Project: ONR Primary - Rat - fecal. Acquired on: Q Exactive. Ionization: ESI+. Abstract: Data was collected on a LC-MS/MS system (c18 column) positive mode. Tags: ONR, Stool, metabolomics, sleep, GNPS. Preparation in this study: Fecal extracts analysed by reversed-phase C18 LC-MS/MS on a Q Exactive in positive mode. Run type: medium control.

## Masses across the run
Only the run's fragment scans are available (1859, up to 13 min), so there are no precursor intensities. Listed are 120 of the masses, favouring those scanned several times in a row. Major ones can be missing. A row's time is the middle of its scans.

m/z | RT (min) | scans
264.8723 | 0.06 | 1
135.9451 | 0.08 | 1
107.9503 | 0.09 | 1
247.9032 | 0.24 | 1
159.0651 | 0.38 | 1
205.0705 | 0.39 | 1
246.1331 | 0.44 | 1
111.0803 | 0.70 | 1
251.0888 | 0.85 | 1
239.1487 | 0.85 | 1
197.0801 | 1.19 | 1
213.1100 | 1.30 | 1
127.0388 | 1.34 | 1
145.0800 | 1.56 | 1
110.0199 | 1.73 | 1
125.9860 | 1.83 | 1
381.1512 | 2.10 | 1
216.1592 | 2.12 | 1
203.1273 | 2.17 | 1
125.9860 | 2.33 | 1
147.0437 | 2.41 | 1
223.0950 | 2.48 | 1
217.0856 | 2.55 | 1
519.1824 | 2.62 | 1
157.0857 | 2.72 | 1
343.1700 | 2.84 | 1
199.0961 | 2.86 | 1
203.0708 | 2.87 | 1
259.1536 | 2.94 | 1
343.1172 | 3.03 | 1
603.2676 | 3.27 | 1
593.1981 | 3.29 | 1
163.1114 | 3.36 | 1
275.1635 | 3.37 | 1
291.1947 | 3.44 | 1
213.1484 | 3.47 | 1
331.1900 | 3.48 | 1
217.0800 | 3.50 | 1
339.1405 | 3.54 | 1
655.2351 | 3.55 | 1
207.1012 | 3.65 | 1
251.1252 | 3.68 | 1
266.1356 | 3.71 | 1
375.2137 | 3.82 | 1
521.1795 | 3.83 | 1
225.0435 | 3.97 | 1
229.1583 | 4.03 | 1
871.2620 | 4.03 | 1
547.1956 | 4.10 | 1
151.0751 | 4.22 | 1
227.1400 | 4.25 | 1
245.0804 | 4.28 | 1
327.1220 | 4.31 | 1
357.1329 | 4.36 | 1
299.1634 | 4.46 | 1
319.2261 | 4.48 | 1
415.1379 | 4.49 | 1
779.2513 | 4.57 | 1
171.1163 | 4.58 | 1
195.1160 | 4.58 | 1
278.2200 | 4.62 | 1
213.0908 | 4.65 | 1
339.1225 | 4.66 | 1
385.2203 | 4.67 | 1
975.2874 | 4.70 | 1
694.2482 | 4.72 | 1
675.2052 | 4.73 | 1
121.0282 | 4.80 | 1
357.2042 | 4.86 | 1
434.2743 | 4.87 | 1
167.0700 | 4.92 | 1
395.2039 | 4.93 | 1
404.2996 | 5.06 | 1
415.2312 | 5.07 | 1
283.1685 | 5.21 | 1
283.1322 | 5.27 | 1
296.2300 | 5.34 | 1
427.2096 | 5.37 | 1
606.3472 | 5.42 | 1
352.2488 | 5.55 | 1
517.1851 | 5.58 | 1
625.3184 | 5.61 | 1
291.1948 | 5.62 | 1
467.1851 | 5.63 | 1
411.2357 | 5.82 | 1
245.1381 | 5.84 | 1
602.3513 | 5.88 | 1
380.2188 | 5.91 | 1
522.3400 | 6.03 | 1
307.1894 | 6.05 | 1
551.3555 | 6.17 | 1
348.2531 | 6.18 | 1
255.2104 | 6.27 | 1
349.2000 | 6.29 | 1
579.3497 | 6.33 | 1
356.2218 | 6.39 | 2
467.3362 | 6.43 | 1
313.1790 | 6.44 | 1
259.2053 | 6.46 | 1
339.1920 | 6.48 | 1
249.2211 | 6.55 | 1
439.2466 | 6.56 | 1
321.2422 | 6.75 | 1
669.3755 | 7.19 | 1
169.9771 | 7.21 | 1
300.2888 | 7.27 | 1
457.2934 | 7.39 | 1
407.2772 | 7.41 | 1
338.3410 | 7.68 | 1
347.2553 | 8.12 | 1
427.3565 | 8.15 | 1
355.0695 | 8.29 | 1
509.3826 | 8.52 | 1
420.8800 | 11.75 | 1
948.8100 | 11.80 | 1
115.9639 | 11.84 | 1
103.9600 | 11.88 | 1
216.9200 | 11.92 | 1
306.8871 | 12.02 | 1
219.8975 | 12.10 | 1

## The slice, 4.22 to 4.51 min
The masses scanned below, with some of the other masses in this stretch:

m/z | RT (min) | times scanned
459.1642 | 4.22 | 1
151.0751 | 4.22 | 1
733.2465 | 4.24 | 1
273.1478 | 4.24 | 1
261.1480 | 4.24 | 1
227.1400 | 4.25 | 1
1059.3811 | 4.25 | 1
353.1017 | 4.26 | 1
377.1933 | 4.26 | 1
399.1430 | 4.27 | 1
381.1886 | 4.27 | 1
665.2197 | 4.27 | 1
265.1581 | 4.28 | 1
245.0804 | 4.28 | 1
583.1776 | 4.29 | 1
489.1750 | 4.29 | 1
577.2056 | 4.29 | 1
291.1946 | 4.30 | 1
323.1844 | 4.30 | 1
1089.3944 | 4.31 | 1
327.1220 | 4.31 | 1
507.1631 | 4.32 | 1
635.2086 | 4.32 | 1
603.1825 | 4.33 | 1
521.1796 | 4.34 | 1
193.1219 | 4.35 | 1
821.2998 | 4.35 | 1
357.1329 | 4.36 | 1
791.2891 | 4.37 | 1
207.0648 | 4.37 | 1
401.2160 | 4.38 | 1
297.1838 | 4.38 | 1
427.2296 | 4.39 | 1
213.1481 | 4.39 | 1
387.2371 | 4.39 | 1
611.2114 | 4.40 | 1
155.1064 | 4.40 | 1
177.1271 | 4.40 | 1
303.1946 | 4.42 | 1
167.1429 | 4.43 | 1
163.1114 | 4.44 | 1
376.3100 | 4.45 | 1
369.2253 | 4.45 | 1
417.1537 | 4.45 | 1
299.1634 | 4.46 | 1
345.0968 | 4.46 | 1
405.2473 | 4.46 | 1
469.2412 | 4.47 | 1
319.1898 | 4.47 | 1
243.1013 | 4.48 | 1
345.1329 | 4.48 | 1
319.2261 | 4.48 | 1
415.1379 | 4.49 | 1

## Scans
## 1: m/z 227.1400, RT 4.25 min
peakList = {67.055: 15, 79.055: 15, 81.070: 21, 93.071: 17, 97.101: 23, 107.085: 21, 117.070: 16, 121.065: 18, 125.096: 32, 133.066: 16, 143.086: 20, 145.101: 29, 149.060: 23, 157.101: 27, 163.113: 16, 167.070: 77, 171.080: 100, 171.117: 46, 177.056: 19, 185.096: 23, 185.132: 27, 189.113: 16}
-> Low-mass fragments fit 171.117 C13H15+, 167.070 C9H11O3+, 157.101 C12H13+, 145.101 C11H13+, 125.096 C8H13O+, 107.085 C8H11+, 97.101 C7H13+, 81.070 C6H9+. Formula: undetermined. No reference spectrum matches.

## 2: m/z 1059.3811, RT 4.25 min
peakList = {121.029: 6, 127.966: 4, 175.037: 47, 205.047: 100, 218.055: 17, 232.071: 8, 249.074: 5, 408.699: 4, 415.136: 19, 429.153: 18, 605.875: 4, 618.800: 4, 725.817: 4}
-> Tentative composition C53H64NaO21+.
Fragment ions: 415.136 C20H24NaO8+ | 249.074 C11H14NaO5+ | 218.055 C10H11NaO4+• | 205.047 C9H10NaO4+ | 175.037 C8H8NaO3+ | 121.029 C7H5O2+

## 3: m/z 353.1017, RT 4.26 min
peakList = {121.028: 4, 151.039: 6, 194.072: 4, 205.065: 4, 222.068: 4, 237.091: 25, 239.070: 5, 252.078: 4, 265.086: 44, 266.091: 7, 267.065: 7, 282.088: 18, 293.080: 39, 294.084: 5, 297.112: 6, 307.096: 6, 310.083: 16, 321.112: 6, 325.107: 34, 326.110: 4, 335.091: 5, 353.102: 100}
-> Ion formula C20H17O6+; adduct and structure open.
Fragment ions: 353.102 C20H17O6+ precursor | 335.091 C20H15O5+ loss of H2O | 325.107 C19H17O5+ loss of CO | 310.083 C18H14O5+• | 307.096 C19H15O4+ loss of CH2O2 | 297.112 C18H17O4+ loss of C2O2 | 293.080 C18H13O4+ loss of C2H4O2 | 282.088 C17H14O4+• | 267.065 C16H11O4+ loss of C4H6O2 | 265.086 C17H13O3+ loss of C3H4O3 | 239.070 C15H11O3+ | 237.091 C16H13O2+ | 205.065 C15H9O+ | 151.039 C8H7O3+ | 121.028 C7H5O2+

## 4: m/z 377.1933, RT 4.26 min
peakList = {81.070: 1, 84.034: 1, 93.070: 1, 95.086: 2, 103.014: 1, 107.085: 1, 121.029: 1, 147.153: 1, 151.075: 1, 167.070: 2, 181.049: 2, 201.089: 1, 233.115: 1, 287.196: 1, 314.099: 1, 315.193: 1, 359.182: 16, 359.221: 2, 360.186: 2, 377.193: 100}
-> Tentative composition C19H30NaO6+.
Fragment ions: 377.193 C19H30NaO6+ precursor | 359.182 C19H28NaO5+ loss of H2O | 315.193 C18H28NaO3+ loss of CH2O3 | 233.115 C12H18NaO3+ | 201.089 C11H14NaO2+ | 181.049 C9H9O4+ | 167.070 C9H11O3+ | 151.075 C9H11O2+ | 121.029 C7H5O2+ | 107.085 C8H11+ | 103.014 C5H4NaO+ | 95.086 C7H11+ | 93.070 C7H9+ | 81.070 C6H9+

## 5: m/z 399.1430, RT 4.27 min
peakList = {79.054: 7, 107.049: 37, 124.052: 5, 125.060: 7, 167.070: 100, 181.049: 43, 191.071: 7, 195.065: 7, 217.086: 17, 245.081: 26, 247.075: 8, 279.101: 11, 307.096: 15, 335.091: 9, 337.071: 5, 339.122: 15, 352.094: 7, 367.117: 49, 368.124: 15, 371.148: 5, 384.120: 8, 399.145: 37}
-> Ion formula C22H23O7+; adduct and structure open.
Possible structures (probability): 0.08 COc1cc(C=C2C(=O)OCC2Cc2cc(OC)c(O)c(OC)c2)cc(OC)c1O as [M+H-H2O]+ (in silico) | 0.07 Ciwujiatone, COc1cc(C(=O)C2COC(c3cc(OC)c(O)c(OC)c3)C2CO)cc(OC)c1O as [M+H-2H2O]+ | 0.85 other
Fragment ions: 399.145 C22H23O7+ precursor | 371.148 C21H23O6+ loss of CO | 367.117 C21H19O6+ loss of CH4O | 339.122 C20H19O5+ loss of C2H4O2 | 337.071 C19H13O6+ | 335.091 C20H15O5+ | 307.096 C19H15O4+ loss of C3H8O3 | 279.101 C18H15O3+ | 247.075 C17H11O2+ | 245.081 C14H13O4+ | 217.086 C13H13O3+ | 195.065 C10H11O4+ | 191.071 C11H11O3+ | 181.049 C9H9O4+ | 167.070 C9H11O3+ | 125.060 C7H9O2+ | 107.049 C7H7O+ | 79.054 C6H7+

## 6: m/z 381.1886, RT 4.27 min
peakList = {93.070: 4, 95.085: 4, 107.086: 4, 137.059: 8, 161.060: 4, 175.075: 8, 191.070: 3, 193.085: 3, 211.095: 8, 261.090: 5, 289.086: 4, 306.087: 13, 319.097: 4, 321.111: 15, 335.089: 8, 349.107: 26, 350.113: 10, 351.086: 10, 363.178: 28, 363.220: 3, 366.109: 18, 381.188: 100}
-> Losses from the precursor: H2O to 363.178. Low-mass fragments fit 107.086 C8H11+, 95.085 C7H11+, 93.070 C7H9+. Formula: undetermined. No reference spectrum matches.

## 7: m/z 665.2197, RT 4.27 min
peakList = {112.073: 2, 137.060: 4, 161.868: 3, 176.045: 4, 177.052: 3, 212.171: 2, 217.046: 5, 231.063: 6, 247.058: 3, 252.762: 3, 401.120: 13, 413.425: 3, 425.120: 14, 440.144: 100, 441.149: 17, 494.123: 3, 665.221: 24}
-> C33H38NaO13+; most likely C33H38O13 as [M+Na]+. No structure assigned. Likely class: Furanoid lignans.
Possible structures for C33H38O13 [M+Na]+ (probability): 0.23 HDPP-syringaresinol, COc1cc(C(=O)C(CO)Oc2c(OC)cc(C3OCC4C(c5cc(OC)c(O)c(OC)c5)OCC34)cc2OC)cc(OC)c1O (in silico) | 0.77 other
Fragment ions: 665.221 C33H38NaO13+ precursor | 440.144 C22H25NaO8+• | 425.120 C21H22NaO8+ | 401.120 C19H22NaO8+ | 231.063 C11H12NaO4+ | 137.060 C8H9O2+

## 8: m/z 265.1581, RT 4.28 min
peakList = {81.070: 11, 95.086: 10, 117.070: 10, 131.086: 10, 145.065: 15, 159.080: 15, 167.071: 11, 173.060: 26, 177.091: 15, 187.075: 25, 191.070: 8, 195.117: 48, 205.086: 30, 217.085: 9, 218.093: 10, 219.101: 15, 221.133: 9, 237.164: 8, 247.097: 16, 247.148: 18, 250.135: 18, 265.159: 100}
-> Tentative composition C19H21O+.
Fragment ions: 265.159 C19H21O+ precursor | 250.135 C18H18O+• | 247.148 C19H19+ loss of H2O | 237.164 C18H21+ loss of CO | 221.133 C17H17+ loss of C2H4O | 195.117 C15H15+ loss of C4H6O | 159.080 C11H11O+ | 145.065 C10H9O+ | 131.086 C10H11+ | 117.070 C9H9+ | 95.086 C7H11+ | 81.070 C6H9+

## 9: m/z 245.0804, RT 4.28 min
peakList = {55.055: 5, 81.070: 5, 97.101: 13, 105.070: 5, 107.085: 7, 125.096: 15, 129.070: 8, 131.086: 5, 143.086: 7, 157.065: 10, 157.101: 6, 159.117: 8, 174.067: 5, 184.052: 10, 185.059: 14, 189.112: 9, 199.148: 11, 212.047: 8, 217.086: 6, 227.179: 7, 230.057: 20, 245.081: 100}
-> Ion formula C14H13O4+; adduct and structure open.
Fragment ions: 245.081 C14H13O4+ precursor | 230.057 C13H10O4+• | 217.086 C13H13O3+ loss of CO | 212.047 C13H8O3+• | 185.059 C12H9O2+ loss of C2H4O2 | 184.052 C12H8O2+• | 174.067 C11H10O2+• | 157.101 C12H13+ loss of C2O4 | 157.065 C11H9O+ loss of C3H4O3 | 143.086 C11H11+ | 131.086 C10H11+ | 129.070 C10H9+ | 105.070 C8H9+ | 81.070 C6H9+ | 55.055 C4H7+

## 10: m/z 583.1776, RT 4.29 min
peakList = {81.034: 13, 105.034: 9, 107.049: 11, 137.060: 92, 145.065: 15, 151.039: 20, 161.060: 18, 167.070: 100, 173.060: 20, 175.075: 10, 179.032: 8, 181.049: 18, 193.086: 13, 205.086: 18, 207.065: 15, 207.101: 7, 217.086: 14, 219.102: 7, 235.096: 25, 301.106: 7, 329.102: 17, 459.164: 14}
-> C28H32NaO12+; most likely C28H32O12 as [M+Na]+. No structure assigned. A better scan would help confirm this.
Fragment ions: 329.102 C18H17O6+ | 301.106 C17H17O5+ | 235.096 C13H15O4+ | 219.102 C13H15O3+ | 217.086 C13H13O3+ | 207.101 C12H15O3+ | 207.065 C11H11O4+ | 205.086 C12H13O3+ | 193.086 C11H13O3+ | 181.049 C9H9O4+ | 179.032 C7H8NaO4+ | 175.075 C11H11O2+ | 173.060 C11H9O2+ | 167.070 C9H11O3+ | 161.060 C10H9O2+ | 151.039 C8H7O3+ | 145.065 C10H9O+ | 137.060 C8H9O2+ | 107.049 C7H7O+ | 105.034 C7H5O+ | 81.034 C5H5O+

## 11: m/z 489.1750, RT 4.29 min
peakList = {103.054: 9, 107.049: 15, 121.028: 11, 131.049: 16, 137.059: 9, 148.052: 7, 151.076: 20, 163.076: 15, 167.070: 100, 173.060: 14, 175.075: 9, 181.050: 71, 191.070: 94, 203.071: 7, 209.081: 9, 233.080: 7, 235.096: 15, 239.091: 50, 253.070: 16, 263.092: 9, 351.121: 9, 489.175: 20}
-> Tentative composition C25H29O10+.
Fragment ions: 489.175 C25H29O10+ precursor | 263.092 C14H15O5+ | 253.070 C12H13O6+ | 239.091 C12H15O5+ | 235.096 C13H15O4+ | 233.080 C13H13O4+ | 209.081 C11H13O4+ | 203.071 C12H11O3+ | 191.070 C11H11O3+ | 181.050 C9H9O4+ | 175.075 C11H11O2+ | 173.060 C11H9O2+ | 167.070 C9H11O3+ | 163.076 C10H11O2+ | 151.076 C9H11O2+ | 137.059 C8H9O2+ | 131.049 C9H7O+ | 121.028 C7H5O2+ | 107.049 C7H7O+ | 103.054 C8H7+

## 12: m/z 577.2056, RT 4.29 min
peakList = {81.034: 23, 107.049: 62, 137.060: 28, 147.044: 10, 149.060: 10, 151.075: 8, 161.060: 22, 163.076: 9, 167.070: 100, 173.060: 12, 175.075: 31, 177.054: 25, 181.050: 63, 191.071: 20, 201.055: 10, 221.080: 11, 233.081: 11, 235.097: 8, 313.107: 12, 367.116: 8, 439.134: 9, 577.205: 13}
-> Tentative composition C32H33O10+.
Fragment ions: 577.205 C32H33O10+ precursor | 313.107 C18H17O5+ | 235.097 C13H15O4+ | 233.081 C13H13O4+ | 221.080 C12H13O4+ | 201.055 C12H9O3+ | 191.071 C11H11O3+ | 181.050 C9H9O4+ | 177.054 C10H9O3+ | 175.075 C11H11O2+ | 173.060 C11H9O2+ | 167.070 C9H11O3+ | 163.076 C10H11O2+ | 161.060 C10H9O2+ | 151.075 C9H11O2+ | 149.060 C9H9O2+ | 147.044 C9H7O2+ | 137.060 C8H9O2+ | 107.049 C7H7O+ | 81.034 C5H5O+

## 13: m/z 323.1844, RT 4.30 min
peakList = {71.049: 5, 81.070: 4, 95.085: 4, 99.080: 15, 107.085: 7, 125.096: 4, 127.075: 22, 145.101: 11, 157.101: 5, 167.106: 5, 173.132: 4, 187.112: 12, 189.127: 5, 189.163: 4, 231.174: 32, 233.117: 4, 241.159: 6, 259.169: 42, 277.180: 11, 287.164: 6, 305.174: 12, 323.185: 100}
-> Ion formula C18H27O5+; adduct and structure open.
Fragment ions: 323.185 C18H27O5+ precursor | 305.174 C18H25O4+ loss of H2O | 287.164 C18H23O3+ loss of 2 H2O | 277.180 C17H25O3+ loss of CH2O2 | 259.169 C17H23O2+ loss of CH2O2 + H2O | 241.159 C17H21O+ | 233.117 C14H17O3+ loss of C4H10O2 | 231.174 C16H23O+ loss of C2H4O4 | 189.163 C14H21+ | 189.127 C13H17O+ | 187.112 C13H15O+ | 173.132 C13H17+ | 167.106 C10H15O2+ | 157.101 C12H13+ | 145.101 C11H13+ | 127.075 C7H11O2+ | 125.096 C8H13O+ | 107.085 C8H11+ | 99.080 C6H11O+ | 95.085 C7H11+ | 81.070 C6H9+ | 71.049 C4H7O+

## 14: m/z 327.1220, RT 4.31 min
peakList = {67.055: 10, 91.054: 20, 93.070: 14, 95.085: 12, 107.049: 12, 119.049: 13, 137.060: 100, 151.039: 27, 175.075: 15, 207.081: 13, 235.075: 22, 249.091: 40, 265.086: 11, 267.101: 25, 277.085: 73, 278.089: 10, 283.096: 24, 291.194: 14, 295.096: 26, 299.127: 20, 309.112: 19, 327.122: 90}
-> Ion formula C19H19O5+; adduct and structure open.
Fragment ions: 327.122 C19H19O5+ precursor | 309.112 C19H17O4+ loss of H2O | 299.127 C18H19O4+ loss of CO | 295.096 C18H15O4+ loss of CH4O | 283.096 C17H15O4+ loss of C2H4O | 277.085 C18H13O3+ | 267.101 C17H15O3+ loss of C2H4O2 | 265.086 C17H13O3+ loss of C2H6O2 | 249.091 C17H13O2+ loss of C2H6O3 | 235.075 C16H11O2+ loss of C3H8O3 | 207.081 C15H11O+ | 175.075 C11H11O2+ | 151.039 C8H7O3+ | 137.060 C8H9O2+ | 119.049 C8H7O+ | 107.049 C7H7O+ | 95.085 C7H11+ | 93.070 C7H9+ | 91.054 C7H7+ | 67.055 C5H7+

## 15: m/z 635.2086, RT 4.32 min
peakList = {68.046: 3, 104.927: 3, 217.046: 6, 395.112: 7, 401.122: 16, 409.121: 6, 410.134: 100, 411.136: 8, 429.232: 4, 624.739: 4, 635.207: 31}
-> C32H36NaO12+; most likely C32H36O12 as [M+Na]+. No structure assigned.
Possible structures for C32H36O12 [M+Na]+ (probability): 0.15 COc1cc(C2OCC3C(c4cc(OC)c(OC(CO)C(=O)c5cc(OC)c(O)c(OC)c5)c(OC)c4)OCC23)ccc1O (in silico) | 0.03 COc1cc(C2OCC3C(c4cc(OC)c(OC(CO)C(=O)c5ccc(OC)c(O)c5OC)c(OC)c4)OCC23)ccc1O (in silico) | 0.82 other
Fragment ions: 635.207 C32H36NaO12+ precursor | 410.134 C21H23NaO7+• | 395.112 C22H19O7+ | 217.046 C10H10NaO4+

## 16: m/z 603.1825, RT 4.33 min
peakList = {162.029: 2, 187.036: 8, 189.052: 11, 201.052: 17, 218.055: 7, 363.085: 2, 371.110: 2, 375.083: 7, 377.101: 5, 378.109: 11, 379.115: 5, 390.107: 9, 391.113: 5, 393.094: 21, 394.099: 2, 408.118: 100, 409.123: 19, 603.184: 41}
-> C31H32NaO11+; most likely C31H32O11 as [M+Na]+. No structure assigned.
Possible structures for C31H32O11 [M+Na]+ (probability): 0.16 COc1cc(C(=O)C(CO)Oc2c(OC)cc(C3Oc4c(OC)cc(C=CC=O)cc4C3CO)cc2OC)ccc1O (in silico) | 0.84 other
Fragment ions: 603.184 C31H32NaO11+ precursor | 408.118 C21H21NaO7+• | 393.094 C20H18NaO7+ | 375.083 C20H16NaO6+ | 201.052 C10H10NaO3+ | 189.052 C9H10NaO3+ | 187.036 C9H8NaO3+

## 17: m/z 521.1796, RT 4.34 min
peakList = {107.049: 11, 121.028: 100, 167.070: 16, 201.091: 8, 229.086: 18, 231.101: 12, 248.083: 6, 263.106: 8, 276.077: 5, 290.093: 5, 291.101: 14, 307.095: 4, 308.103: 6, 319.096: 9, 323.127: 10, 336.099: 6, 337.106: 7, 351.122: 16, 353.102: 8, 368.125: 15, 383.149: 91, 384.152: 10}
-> Ion formula C29H29O9+; adduct and structure open.
Fragment ions: 383.149 C22H23O6+ | 368.125 C21H20O6+• | 353.102 C20H17O6+ | 351.122 C21H19O5+ | 337.106 C20H17O5+ | 323.127 C20H19O4+ | 319.096 C20H15O4+ | 291.101 C19H15O3+ | 263.106 C18H15O2+ | 231.101 C14H15O3+ | 229.086 C14H13O3+ | 201.091 C13H13O2+ | 167.070 C9H11O3+ | 121.028 C7H5O2+ | 107.049 C7H7O+

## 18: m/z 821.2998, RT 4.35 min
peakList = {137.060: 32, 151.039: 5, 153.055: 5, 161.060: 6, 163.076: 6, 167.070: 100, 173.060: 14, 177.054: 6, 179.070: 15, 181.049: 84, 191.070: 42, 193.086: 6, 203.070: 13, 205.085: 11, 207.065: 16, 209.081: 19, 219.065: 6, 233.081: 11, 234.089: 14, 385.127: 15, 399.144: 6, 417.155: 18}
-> Tentative composition C43H49O16+.
Fragment ions: 417.155 C22H25O8+ | 399.144 C22H23O7+ | 385.127 C21H21O7+ | 234.089 C13H14O4+• | 233.081 C13H13O4+ | 219.065 C12H11O4+ | 209.081 C11H13O4+ | 207.065 C11H11O4+ | 205.085 C12H13O3+ | 203.070 C12H11O3+ | 193.086 C11H13O3+ | 191.070 C11H11O3+ | 181.049 C9H9O4+ | 179.070 C10H11O3+ | 177.054 C10H9O3+ | 173.060 C11H9O2+ | 167.070 C9H11O3+ | 163.076 C10H11O2+ | 161.060 C10H9O2+ | 153.055 C8H9O3+ | 151.039 C8H7O3+ | 137.060 C8H9O2+

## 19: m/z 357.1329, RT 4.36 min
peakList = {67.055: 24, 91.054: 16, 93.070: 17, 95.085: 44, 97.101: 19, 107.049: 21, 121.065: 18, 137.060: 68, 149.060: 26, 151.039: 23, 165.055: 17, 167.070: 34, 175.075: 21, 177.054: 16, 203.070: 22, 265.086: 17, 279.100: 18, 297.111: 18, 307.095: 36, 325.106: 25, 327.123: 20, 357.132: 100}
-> Ion formula C20H21O6+; adduct and structure open.
Possible structures for C20H20O6 [M+H]+ (probability): 0.10 Balanophonin, COc1cc(C2Oc3c(OC)cc(C=CC=O)cc3C2CO)ccc1O | 0.90 other
Fragment ions: 357.132 C20H21O6+ precursor | 327.123 C19H19O5+ loss of CH2O | 297.111 C18H17O4+ loss of C2H4O2 | 265.086 C17H13O3+ loss of C3H8O3 | 203.070 C12H11O3+ | 177.054 C10H9O3+ | 175.075 C11H11O2+ | 167.070 C9H11O3+ | 165.055 C9H9O3+ | 151.039 C8H7O3+ | 149.060 C9H9O2+ | 137.060 C8H9O2+ | 121.065 C8H9O+ | 107.049 C7H7O+ | 97.101 C7H13+ | 95.085 C7H11+ | 93.070 C7H9+ | 91.054 C7H7+ | 67.055 C5H7+

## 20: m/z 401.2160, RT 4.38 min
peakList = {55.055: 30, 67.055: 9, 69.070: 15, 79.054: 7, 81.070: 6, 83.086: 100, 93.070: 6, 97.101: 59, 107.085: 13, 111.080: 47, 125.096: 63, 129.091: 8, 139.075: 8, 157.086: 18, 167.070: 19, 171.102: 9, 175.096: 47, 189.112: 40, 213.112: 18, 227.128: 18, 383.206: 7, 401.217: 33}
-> Tentative composition C20H33O8+.
Fragment ions: 401.217 C20H33O8+ precursor | 383.206 C20H31O7+ loss of H2O | 227.128 C12H19O4+ | 213.112 C11H17O4+ | 189.112 C9H17O4+ | 175.096 C8H15O4+ | 171.102 C9H15O3+ | 167.070 C9H11O3+ | 157.086 C8H13O3+ | 139.075 C8H11O2+ | 129.091 C7H13O2+ | 125.096 C8H13O+ | 111.080 C7H11O+ | 107.085 C8H11+ | 97.101 C7H13+ | 93.070 C7H9+ | 83.086 C6H11+ | 81.070 C6H9+ | 79.054 C6H7+ | 69.070 C5H9+ | 67.055 C5H7+ | 55.055 C4H7+

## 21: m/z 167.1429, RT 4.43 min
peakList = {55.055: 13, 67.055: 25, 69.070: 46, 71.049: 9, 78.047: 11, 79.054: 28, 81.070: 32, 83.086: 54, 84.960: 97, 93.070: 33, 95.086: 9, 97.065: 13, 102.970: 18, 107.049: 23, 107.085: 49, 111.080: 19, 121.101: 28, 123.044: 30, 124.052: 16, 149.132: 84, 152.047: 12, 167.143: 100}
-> Ion formula C11H19O+; adduct and structure open.
Fragment ions: 167.143 C11H19O+ precursor | 149.132 C11H17+ loss of H2O | 121.101 C9H13+ loss of C2H6O | 111.080 C7H11O+ loss of C4H8 | 107.085 C8H11+ loss of C3H8O | 97.065 C6H9O+ loss of C5H10 | 95.086 C7H11+ loss of C4H8O | 93.070 C7H9+ loss of C4H10O | 83.086 C6H11+ loss of C5H8O | 81.070 C6H9+ loss of C5H10O | 79.054 C6H7+ loss of C5H12O | 78.047 C6H6+• | 71.049 C4H7O+ loss of C7H12 | 69.070 C5H9+ loss of C6H10O | 67.055 C5H7+ | 55.055 C4H7+

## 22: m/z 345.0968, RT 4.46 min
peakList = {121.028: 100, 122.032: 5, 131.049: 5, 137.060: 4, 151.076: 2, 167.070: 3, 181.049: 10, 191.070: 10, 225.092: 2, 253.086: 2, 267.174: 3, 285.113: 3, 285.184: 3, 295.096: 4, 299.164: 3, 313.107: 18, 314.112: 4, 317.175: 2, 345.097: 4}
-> Tentative composition C18H17O7+.
Fragment ions: 345.097 C18H17O7+ precursor | 191.070 C11H11O3+ | 181.049 C9H9O4+ | 131.049 C9H7O+ | 121.028 C7H5O2+

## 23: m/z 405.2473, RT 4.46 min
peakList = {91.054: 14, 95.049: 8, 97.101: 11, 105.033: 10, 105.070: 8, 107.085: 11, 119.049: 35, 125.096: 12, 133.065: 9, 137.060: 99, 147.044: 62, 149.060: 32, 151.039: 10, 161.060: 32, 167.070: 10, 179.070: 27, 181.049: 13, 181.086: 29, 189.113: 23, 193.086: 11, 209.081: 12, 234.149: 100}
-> Tentative composition C20H37O8+. This ion alone may not settle the call.
Fragment ions: 209.081 C11H13O4+ | 193.086 C11H13O3+ | 189.113 C9H17O4+ | 181.086 C10H13O3+ | 181.049 C9H9O4+ | 179.070 C10H11O3+ | 167.070 C9H11O3+ | 161.060 C10H9O2+ | 151.039 C8H7O3+ | 149.060 C9H9O2+ | 147.044 C9H7O2+ | 137.060 C8H9O2+ | 133.065 C9H9O+ | 125.096 C8H13O+ | 119.049 C8H7O+ | 107.085 C8H11+ | 105.070 C8H9+ | 105.033 C7H5O+ | 97.101 C7H13+ | 95.049 C6H7O+ | 91.054 C7H7+

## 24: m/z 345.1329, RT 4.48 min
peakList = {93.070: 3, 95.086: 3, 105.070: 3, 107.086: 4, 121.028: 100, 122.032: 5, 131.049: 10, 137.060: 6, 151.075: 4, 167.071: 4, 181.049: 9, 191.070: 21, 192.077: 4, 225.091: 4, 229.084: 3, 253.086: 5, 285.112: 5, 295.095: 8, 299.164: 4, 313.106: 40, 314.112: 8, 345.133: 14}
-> Tentative composition C19H21O6+.
Fragment ions: 345.133 C19H21O6+ precursor | 313.106 C18H17O5+ loss of CH4O | 285.112 C17H17O4+ loss of C2H4O2 | 253.086 C16H13O3+ loss of C3H8O3 | 225.091 C15H13O2+ | 191.070 C11H11O3+ | 181.049 C9H9O4+ | 151.075 C9H11O2+ | 137.060 C8H9O2+ | 131.049 C9H7O+ | 121.028 C7H5O2+ | 107.086 C8H11+

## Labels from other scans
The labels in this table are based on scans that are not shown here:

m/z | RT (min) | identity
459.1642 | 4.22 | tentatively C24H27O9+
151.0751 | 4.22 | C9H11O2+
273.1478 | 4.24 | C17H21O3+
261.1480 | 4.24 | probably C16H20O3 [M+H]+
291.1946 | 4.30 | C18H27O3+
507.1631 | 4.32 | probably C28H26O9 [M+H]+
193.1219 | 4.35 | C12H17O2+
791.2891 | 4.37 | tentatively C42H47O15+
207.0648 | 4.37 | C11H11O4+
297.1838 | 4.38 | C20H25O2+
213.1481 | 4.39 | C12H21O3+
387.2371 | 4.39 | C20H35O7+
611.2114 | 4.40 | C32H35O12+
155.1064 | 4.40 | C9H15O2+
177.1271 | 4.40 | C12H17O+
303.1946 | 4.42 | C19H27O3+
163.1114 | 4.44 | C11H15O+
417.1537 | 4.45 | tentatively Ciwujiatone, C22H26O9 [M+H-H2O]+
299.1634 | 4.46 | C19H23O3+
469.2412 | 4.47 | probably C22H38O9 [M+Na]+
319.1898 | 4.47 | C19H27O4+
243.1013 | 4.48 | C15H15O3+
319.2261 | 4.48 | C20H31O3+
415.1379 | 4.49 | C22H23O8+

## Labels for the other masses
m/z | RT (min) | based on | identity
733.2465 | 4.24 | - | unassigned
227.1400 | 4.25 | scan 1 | unassigned
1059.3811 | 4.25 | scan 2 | tentatively C53H64NaO21+
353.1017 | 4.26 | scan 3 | C20H17O6+
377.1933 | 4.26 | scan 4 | tentatively C19H30NaO6+
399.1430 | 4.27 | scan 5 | C22H23O7+
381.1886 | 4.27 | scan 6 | unassigned
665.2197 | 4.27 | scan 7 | probably C33H38O13 [M+Na]+
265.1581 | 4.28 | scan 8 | tentatively C19H21O+
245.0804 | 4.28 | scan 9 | C14H13O4+
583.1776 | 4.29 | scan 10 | probably C28H32O12 [M+Na]+
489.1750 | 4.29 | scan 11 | tentatively C25H29O10+
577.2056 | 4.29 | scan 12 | tentatively C32H33O10+
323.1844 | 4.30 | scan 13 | C18H27O5+
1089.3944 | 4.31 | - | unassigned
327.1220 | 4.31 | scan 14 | C19H19O5+
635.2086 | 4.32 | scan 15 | probably C32H36O12 [M+Na]+
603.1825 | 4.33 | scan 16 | probably C31H32O11 [M+Na]+
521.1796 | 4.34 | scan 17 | C29H29O9+
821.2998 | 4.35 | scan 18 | tentatively C43H49O16+
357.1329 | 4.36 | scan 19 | C20H21O6+
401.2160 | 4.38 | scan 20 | tentatively C20H33O8+
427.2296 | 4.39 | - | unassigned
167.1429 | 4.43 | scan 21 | C11H19O+
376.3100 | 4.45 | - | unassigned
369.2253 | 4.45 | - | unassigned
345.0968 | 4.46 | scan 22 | tentatively C18H17O7+
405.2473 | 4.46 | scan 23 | tentatively C20H37O8+
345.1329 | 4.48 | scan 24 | tentatively C19H21O6+